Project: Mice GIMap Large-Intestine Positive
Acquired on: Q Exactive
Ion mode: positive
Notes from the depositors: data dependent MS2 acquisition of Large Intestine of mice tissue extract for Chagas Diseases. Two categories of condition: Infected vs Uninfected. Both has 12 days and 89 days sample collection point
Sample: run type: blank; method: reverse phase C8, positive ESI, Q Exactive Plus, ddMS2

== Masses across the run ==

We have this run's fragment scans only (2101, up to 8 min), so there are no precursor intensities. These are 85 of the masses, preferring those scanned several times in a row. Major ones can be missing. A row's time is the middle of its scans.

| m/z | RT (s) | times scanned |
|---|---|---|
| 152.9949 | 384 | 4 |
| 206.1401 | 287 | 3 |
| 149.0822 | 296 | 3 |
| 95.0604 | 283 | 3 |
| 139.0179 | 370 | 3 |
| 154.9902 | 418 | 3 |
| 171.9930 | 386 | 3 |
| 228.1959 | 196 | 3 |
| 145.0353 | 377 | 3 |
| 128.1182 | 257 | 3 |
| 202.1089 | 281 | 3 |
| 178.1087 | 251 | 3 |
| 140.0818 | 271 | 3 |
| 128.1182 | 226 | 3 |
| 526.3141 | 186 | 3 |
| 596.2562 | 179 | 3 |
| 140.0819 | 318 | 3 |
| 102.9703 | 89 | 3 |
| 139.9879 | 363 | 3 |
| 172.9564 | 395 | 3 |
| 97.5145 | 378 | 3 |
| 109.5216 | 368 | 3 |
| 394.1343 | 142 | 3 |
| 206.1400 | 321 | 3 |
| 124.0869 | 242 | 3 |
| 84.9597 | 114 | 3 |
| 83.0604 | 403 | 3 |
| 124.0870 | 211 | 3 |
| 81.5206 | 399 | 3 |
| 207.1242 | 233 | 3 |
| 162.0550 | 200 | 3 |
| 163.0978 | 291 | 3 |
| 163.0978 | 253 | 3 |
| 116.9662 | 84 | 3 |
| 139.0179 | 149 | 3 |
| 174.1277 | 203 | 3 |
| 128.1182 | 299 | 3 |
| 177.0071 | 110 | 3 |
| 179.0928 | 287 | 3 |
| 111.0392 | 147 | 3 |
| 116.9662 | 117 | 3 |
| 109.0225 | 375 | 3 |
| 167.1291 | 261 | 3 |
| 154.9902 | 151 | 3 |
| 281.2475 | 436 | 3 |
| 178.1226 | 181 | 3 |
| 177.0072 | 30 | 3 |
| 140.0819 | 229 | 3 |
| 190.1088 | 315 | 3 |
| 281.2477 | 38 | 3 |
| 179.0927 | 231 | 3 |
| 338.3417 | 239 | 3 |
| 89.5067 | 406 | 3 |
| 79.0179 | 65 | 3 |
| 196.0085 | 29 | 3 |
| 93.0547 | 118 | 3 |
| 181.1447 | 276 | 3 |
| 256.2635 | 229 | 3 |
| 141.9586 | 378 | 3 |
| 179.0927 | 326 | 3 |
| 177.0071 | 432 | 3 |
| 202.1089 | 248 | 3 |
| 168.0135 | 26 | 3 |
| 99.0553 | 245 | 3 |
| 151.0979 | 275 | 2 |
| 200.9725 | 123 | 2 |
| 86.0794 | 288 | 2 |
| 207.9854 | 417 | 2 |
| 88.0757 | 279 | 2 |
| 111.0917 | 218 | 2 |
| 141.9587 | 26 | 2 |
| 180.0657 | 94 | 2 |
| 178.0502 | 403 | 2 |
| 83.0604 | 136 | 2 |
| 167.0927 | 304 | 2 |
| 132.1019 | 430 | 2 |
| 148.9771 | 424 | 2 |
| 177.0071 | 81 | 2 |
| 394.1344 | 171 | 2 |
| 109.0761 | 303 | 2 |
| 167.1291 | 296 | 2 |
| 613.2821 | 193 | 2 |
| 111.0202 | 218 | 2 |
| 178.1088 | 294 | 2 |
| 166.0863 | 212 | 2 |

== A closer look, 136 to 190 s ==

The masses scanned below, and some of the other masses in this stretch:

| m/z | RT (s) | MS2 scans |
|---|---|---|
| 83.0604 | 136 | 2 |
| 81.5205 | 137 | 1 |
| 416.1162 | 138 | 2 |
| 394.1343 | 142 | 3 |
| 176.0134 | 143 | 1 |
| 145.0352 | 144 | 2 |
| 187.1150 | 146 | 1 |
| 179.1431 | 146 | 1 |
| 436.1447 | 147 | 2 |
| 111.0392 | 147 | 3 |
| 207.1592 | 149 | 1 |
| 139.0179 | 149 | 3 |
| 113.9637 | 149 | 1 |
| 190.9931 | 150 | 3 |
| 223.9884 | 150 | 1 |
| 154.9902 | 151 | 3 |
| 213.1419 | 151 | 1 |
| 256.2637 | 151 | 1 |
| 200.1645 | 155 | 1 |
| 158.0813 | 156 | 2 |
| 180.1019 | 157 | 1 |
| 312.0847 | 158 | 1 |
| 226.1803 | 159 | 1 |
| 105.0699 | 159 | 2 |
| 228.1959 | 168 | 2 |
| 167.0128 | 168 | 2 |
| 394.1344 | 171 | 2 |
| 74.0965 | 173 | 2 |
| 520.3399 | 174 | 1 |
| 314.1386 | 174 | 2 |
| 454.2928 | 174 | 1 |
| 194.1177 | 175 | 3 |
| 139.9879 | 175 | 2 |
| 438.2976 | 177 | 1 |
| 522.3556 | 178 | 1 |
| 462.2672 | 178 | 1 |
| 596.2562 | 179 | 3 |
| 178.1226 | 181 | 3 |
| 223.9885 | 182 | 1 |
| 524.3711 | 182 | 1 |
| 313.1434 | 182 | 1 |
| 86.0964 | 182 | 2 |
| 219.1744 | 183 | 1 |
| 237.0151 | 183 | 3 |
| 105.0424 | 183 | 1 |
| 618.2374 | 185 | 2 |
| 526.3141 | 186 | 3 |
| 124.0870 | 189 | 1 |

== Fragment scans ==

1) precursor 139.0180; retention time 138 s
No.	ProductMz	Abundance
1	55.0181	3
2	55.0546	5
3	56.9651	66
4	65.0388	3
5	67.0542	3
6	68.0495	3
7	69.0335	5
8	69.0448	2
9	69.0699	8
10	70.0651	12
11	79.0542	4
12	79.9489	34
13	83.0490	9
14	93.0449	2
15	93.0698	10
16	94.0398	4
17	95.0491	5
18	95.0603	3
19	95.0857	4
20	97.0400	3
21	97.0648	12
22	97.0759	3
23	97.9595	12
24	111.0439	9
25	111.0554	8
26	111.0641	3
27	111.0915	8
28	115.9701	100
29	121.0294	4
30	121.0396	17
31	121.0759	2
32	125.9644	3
No formula scored well. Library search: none.

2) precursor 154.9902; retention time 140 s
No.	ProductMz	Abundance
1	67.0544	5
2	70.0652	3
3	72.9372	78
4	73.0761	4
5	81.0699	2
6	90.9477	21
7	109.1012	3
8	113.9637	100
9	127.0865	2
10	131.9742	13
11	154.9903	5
Likely inorganic or metal-containing ion.

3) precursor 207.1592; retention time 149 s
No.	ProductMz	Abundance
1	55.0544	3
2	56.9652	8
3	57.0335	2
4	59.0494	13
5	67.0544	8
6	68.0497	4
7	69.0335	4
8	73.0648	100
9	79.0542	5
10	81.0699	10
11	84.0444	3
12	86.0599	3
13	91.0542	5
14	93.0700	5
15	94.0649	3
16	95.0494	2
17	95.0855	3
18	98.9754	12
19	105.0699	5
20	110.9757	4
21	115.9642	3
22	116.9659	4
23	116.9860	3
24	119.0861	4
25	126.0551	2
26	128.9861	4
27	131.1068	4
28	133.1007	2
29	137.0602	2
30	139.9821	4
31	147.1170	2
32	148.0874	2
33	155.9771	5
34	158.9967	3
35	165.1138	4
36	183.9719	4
Likely formula C10H22O4 ([M+H]+, ion C10H23O4+).
Ranked candidates for C10H22O4 [M+H]+:
  COCC(C)OCC(C)OCC(C)O 7%
  decane-1,5,6,10-tetrol, OCCCCC(O)C(O)CCCCO (in silico) 3%
  something else 90%
Annotated peaks:
  59.0494 C3H7O+
  67.0544 C5H7+
  69.0335 C4H5O+
  73.0648 C4H9O+
  79.0542 C6H7+
  81.0699 C6H9+
  91.0542 C7H7+
  93.0700 C7H9+
  105.0699 C8H9+

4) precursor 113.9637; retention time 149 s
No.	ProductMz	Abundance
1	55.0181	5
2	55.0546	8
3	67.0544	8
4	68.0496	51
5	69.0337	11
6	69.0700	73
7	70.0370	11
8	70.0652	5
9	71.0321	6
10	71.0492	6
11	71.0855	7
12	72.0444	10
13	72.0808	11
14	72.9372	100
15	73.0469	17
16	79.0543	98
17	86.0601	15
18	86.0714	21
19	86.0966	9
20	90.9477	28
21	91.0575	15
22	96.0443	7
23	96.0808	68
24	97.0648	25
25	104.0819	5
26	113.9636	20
Reads as iron adduct ion (FeC2H4NO+).

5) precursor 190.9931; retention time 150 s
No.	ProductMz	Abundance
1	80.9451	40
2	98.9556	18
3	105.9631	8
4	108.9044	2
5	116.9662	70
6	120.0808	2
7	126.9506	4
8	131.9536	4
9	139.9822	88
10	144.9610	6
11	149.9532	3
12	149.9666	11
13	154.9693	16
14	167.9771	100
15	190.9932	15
Likely inorganic or metal-containing ion.

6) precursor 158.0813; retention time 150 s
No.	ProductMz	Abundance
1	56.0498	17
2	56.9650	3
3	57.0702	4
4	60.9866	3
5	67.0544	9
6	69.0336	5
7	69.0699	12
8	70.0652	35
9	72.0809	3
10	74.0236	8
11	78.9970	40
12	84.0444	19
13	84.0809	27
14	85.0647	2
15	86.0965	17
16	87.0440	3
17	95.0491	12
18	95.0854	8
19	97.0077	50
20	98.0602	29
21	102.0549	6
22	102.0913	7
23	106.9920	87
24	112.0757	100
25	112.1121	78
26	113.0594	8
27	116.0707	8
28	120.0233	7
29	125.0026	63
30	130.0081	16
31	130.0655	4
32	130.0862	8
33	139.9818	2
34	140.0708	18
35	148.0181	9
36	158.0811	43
The ion is C7H12NO3+.

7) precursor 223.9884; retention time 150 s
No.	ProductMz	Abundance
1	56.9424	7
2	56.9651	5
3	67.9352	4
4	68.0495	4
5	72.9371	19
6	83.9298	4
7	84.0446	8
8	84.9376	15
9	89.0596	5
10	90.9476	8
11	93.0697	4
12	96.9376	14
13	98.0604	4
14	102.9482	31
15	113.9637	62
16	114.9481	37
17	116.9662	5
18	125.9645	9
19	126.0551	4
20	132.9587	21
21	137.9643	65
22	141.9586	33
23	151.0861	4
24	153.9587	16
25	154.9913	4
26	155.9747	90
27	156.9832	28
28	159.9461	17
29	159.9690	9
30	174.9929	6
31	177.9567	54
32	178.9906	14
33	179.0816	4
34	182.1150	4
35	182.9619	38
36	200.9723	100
Likely inorganic or metal-containing ion.

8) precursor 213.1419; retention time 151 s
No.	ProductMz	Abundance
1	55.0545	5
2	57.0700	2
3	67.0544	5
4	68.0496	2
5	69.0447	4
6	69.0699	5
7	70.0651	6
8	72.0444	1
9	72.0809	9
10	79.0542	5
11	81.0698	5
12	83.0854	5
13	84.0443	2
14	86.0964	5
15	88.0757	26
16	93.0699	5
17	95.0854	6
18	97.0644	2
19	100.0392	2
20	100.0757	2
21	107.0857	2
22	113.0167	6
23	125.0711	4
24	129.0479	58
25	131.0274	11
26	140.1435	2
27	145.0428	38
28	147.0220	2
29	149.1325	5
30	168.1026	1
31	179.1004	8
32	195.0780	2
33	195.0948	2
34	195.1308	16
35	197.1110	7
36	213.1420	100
Mass differences fit H2O to 195.1308. Fragments with one fitting formula: 149.1325 C11H17+, 95.0854 C7H11+, 93.0699 C7H9+, 86.0964 C5H12N+, 83.0854 C6H11+, 81.0698 C6H9+, 79.0542 C6H7+, 72.0809 C4H10N+, 70.0651 C4H8N+, 69.0699 C5H9+, 69.0447 C3H5N2+, 67.0544 C5H7+, 55.0545 C4H7+. No formula scored well. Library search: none.

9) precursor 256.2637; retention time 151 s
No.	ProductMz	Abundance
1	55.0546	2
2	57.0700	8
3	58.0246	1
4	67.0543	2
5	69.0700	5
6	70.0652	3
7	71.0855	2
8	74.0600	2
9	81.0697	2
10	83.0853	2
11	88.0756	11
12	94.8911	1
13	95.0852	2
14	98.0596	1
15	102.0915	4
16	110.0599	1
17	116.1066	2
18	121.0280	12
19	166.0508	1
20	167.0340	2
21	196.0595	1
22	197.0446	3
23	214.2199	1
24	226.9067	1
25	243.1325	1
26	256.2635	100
The ion is C16H34NO+. Likely class: Fatty Acyls.
Annotated peaks:
  55.0546 C4H7+
  57.0700 C4H9+
  67.0543 C5H7+
  69.0700 C5H9+
  70.0652 C4H8N+
  71.0855 C5H11+
  74.0600 C3H8NO+
  81.0697 C6H9+
  83.0853 C6H11+
  88.0756 C4H10NO+
  95.0852 C7H11+
  102.0915 C5H12NO+
  116.1066 C6H14NO+
  256.2635 C16H34NO+ precursor

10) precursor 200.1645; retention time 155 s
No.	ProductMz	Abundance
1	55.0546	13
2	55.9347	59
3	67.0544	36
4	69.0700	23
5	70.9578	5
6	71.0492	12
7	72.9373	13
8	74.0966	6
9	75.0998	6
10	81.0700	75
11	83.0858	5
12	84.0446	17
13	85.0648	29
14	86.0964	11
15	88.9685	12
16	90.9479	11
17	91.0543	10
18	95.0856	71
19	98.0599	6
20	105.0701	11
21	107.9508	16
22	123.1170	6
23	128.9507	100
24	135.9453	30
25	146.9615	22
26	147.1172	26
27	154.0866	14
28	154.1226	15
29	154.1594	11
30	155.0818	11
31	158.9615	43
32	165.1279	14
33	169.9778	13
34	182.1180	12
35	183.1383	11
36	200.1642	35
Tentative composition C11H22NO2+.
Ranked candidates for C11H21NO2 [M+H]+:
  2-aminoundec-10-enoic acid, C=CCCCCCCCC(N)C(=O)O 14%
  something else 86%
Annotated peaks:
  55.0546 C4H7+
  67.0544 C5H7+
  69.0700 C5H9+
  71.0492 C4H7O+
  74.0966 C4H12N+
  81.0700 C6H9+
  83.0858 C6H11+
  84.0446 C4H6NO+
  85.0648 C5H9O+
  86.0964 C5H12N+
  91.0543 C7H7+
  95.0856 C7H11+
  98.0599 C5H8NO+
  105.0701 C8H9+
  123.1170 C9H15+ (loss of C2H7NO2)
  147.1172 C11H15+ (loss of 2 H2O + NH3)
  154.1226 C9H16NO+ (loss of C2H6O)
  154.1594 C10H20N+ (loss of CH2O2)
  165.1279 C11H17O+ (loss of H2O + NH3)
  183.1383 C11H19O2+ (loss of NH3)
  200.1642 C11H22NO2+ precursor

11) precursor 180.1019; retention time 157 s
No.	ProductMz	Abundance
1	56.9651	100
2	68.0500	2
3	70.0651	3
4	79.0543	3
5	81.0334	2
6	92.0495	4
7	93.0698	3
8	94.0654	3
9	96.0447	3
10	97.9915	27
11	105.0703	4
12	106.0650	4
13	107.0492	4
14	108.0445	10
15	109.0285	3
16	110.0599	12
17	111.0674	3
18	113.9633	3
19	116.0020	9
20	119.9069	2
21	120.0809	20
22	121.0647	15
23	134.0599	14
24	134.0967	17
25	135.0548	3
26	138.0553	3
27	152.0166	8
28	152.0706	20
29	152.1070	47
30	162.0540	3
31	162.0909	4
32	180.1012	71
Likely formula C10H13NO2 ([M+H]+, ion C10H14NO2+).
Ranked candidates for C10H13NO2 [M+H]+:
  fusaric acid, CCCCc1ccc(C(=O)O)nc1 15%
  something else 85%
Annotated peaks:
  108.0445 C6H6NO+ (loss of C4H8O)
  110.0599 C6H8NO+ (loss of C4H6O)
  120.0809 C8H10N+ (loss of C2H4O2)
  121.0647 C8H9O+ (loss of C2H5NO)
  134.0599 C8H8NO+ (loss of C2H6O)
  134.0967 C9H12N+ (loss of CH2O2)
  152.0706 C8H10NO2+ (loss of C2H4)
  152.1070 C9H14NO+ (loss of CO)
  162.0909 C10H12NO+ (loss of H2O)
  180.1012 C10H14NO2+ precursor

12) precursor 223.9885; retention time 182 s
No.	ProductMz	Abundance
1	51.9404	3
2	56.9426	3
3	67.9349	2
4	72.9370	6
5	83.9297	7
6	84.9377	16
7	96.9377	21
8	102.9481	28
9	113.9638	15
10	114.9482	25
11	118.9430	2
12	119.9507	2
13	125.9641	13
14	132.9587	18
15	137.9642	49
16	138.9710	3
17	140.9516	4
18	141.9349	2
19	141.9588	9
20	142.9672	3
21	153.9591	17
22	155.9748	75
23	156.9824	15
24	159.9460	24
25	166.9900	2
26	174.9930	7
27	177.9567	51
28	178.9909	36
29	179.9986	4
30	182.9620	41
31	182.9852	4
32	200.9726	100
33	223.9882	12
Likely inorganic or metal-containing ion.

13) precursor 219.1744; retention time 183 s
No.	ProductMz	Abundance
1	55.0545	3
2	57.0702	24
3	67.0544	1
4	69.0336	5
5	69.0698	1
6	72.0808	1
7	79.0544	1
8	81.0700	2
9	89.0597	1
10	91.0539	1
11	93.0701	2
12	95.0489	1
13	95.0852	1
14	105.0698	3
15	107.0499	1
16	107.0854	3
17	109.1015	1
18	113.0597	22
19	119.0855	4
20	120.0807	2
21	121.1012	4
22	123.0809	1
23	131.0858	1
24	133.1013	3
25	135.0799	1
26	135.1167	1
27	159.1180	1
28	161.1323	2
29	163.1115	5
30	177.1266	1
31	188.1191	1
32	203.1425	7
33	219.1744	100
[M+H-H2O]+ of C15H24O2; best candidate, uncertain: 3,5-Di-tert-butyl-4-hydroxybenzyl alcohol, CC(C)(C)c1cc(CO)cc(C(C)(C)C)c1O.
Ranked candidates:
  3,5-Di-tert-butyl-4-hydroxybenzyl alcohol, CC(C)(C)c1cc(CO)cc(C(C)(C)C)c1O as [M+H-H2O]+ 59%
  3,5-Di-tert-butylbenzaldehyde, CC(C)(C)c1cc(C=O)cc(C(C)(C)C)c1 as [M+H]+ 7%
  something else 34%
Annotated peaks:
  55.0545 C4H7+
  57.0702 C4H9+
  69.0336 C4H5O+
  69.0698 C5H9+
  81.0700 C6H9+
  93.0701 C7H9+
  95.0852 C7H11+
  105.0698 C8H9+
  107.0854 C8H11+
  109.1015 C8H13+
  119.0855 C9H11+
  121.1012 C9H13+ (loss of C6H10O)
  133.1013 C10H13+ (loss of C5H10O)
  135.1167 C10H15+ (loss of C5H8O)
  161.1323 C12H17+ (loss of C3H6O)
  163.1115 C11H15O+ (loss of C4H8)
  203.1425 C14H19O+ (loss of CH4)
  219.1744 C15H23O+ precursor

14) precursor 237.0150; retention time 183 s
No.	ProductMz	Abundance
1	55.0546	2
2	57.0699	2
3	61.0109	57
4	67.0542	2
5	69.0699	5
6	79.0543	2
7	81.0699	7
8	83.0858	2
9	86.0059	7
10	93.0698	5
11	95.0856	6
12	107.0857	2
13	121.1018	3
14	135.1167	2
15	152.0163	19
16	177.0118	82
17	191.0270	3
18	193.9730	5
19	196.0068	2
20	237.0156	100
[M+H]+ of C10H8N2OS2; best candidate, uncertain: 2-(4,5-dihydro-1,3-thiazol-2-yl)-1,3-benzothiazol-6-ol, Oc1ccc2nc(C3=NCCS3)sc2c1.
Ranked candidates for C10H8N2OS2 [M+H]+:
  2-(4,5-dihydro-1,3-thiazol-2-yl)-1,3-benzothiazol-6-ol, Oc1ccc2nc(C3=NCCS3)sc2c1 52%
  2-(4,5-dihydro-1,3-thiazol-2-yl)-1,2-benzothiazol-3-one, O=c1c2ccccc2sn1C1=NCCS1 4%
  2-(4,5-dihydro-1,3-thiazol-2-yl)-1,3-benzothiazol-4-ol, Oc1cccc2sc(C3=NCCS3)nc12 4%
  something else 40%
Annotated peaks:
  61.0109 C2H5S+
  86.0059 C3H4NS+
  152.0163 C7H6NOS+ (loss of C3H3NS)
  177.0118 C8H5N2OS+ (loss of C2H4S)
  237.0156 C10H9N2OS2+ precursor

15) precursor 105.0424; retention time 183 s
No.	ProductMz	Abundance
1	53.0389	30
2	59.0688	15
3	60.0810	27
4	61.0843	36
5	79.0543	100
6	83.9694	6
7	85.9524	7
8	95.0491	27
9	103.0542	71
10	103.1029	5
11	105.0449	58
The ion is C4H6N2Na+. This ion alone may not settle the call.

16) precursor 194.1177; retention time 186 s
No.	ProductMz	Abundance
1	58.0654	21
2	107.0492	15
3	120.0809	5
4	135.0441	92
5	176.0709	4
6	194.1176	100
[M]+ of C11H16NO2; best candidate, uncertain: (4-carboxyphenyl)methyl-trimethylazanium, C[N+](C)(C)Cc1ccc(C(=O)O)cc1.
Ranked candidates for C11H16NO2 [M]+:
  (4-carboxyphenyl)methyl-trimethylazanium, C[N+](C)(C)Cc1ccc(C(=O)O)cc1 57%
  (3-carboxyphenyl)methyl-trimethylazanium, C[N+](C)(C)Cc1cccc(C(=O)O)c1 6%
  something else 37%
Annotated peaks:
  58.0654 C3H8N+
  107.0492 C7H7O+ (loss of C4H9NO)
  120.0809 C8H10N+ (loss of C3H6O2)
  135.0441 C8H7O2+ (loss of C3H9N)
  194.1176 C11H16NO2+ precursor

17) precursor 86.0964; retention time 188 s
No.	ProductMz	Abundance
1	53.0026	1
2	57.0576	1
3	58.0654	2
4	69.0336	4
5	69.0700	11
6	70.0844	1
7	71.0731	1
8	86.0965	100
Likely formula C5H11N ([M+H]+, ion C5H12N+).
Annotated peaks:
  58.0654 C3H8N+ (loss of C2H4)
  69.0700 C5H9+ (loss of NH3)
  86.0965 C5H12N+ precursor

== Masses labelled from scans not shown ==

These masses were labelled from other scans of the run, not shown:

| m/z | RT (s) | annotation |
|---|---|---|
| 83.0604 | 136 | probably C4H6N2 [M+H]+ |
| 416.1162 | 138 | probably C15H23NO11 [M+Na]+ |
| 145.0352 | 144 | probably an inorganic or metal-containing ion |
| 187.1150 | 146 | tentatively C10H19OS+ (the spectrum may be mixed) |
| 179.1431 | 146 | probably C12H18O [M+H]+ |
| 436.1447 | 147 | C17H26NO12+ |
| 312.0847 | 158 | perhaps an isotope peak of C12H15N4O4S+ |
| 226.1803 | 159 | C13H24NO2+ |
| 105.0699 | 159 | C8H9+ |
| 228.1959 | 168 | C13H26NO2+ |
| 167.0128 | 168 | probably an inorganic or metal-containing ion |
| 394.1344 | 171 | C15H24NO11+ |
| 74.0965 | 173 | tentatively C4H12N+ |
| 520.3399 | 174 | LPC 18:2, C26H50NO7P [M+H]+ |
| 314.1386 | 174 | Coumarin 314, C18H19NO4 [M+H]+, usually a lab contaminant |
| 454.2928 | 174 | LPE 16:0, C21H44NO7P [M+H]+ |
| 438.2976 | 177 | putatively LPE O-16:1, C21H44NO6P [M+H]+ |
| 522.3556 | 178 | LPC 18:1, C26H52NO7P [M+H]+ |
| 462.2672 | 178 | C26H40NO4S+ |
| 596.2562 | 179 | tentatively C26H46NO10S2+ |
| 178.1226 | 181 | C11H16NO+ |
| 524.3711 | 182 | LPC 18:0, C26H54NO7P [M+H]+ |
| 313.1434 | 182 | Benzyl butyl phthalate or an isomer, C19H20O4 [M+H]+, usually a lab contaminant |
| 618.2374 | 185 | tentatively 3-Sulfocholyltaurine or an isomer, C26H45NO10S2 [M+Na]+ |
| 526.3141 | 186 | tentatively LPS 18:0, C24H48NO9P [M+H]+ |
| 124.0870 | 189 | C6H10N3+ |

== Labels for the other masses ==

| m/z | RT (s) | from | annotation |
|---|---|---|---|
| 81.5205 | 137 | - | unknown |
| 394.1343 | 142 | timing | probably [M+H]+ of the molecule that gives 416.1162 (C15H23NO11) |
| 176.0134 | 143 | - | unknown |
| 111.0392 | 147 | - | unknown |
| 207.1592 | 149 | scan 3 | probably C10H22O4 [M+H]+ |
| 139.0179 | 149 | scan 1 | unknown |
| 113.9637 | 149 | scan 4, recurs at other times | probably an iron adduct ion (perhaps background, or a peak's tail) |
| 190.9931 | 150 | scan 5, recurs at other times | probably an inorganic or metal-containing ion (perhaps background, or a peak's tail) |
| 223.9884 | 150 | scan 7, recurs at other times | probably an inorganic or metal-containing ion (perhaps background, or a peak's tail) |
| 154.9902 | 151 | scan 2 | probably an inorganic or metal-containing ion |
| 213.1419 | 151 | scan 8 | unknown |
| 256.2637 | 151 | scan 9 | C16H34NO+ |
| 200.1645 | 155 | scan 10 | tentatively C11H22NO2+ |
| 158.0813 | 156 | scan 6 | probably C7H12NO3+ |
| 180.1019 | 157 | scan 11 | probably C10H13NO2 [M+H]+ |
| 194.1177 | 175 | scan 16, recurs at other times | tentatively (4-carboxyphenyl)methyl-trimethylazanium, C11H16NO2 [M]+, usually a lab contaminant (perhaps background, or a peak's tail) |
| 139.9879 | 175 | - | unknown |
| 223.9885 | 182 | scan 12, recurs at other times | probably an inorganic or metal-containing ion (perhaps background, or a peak's tail) |
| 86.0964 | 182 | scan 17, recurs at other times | probably C5H11N [M+H]+ (perhaps background, or a peak's tail) |
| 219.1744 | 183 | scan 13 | tentatively 3,5-Di-tert-butyl-4-hydroxybenzyl alcohol, C15H24O2 [M+H-H2O]+, usually a lab contaminant |
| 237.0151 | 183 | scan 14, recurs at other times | tentatively 2-(4,5-dihydro-1,3-thiazol-2-yl)-1,3-benzothiazol-6-ol, C10H8N2OS2 [M+H]+ (perhaps background, or a peak's tail) |
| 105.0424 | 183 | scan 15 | probably C4H6N2Na+ |

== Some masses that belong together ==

- At 138 s, 2 masses probably come from one molecule, C15H23NO11: 416.1162 [M+Na]+ and 394.1343 [M+H]+.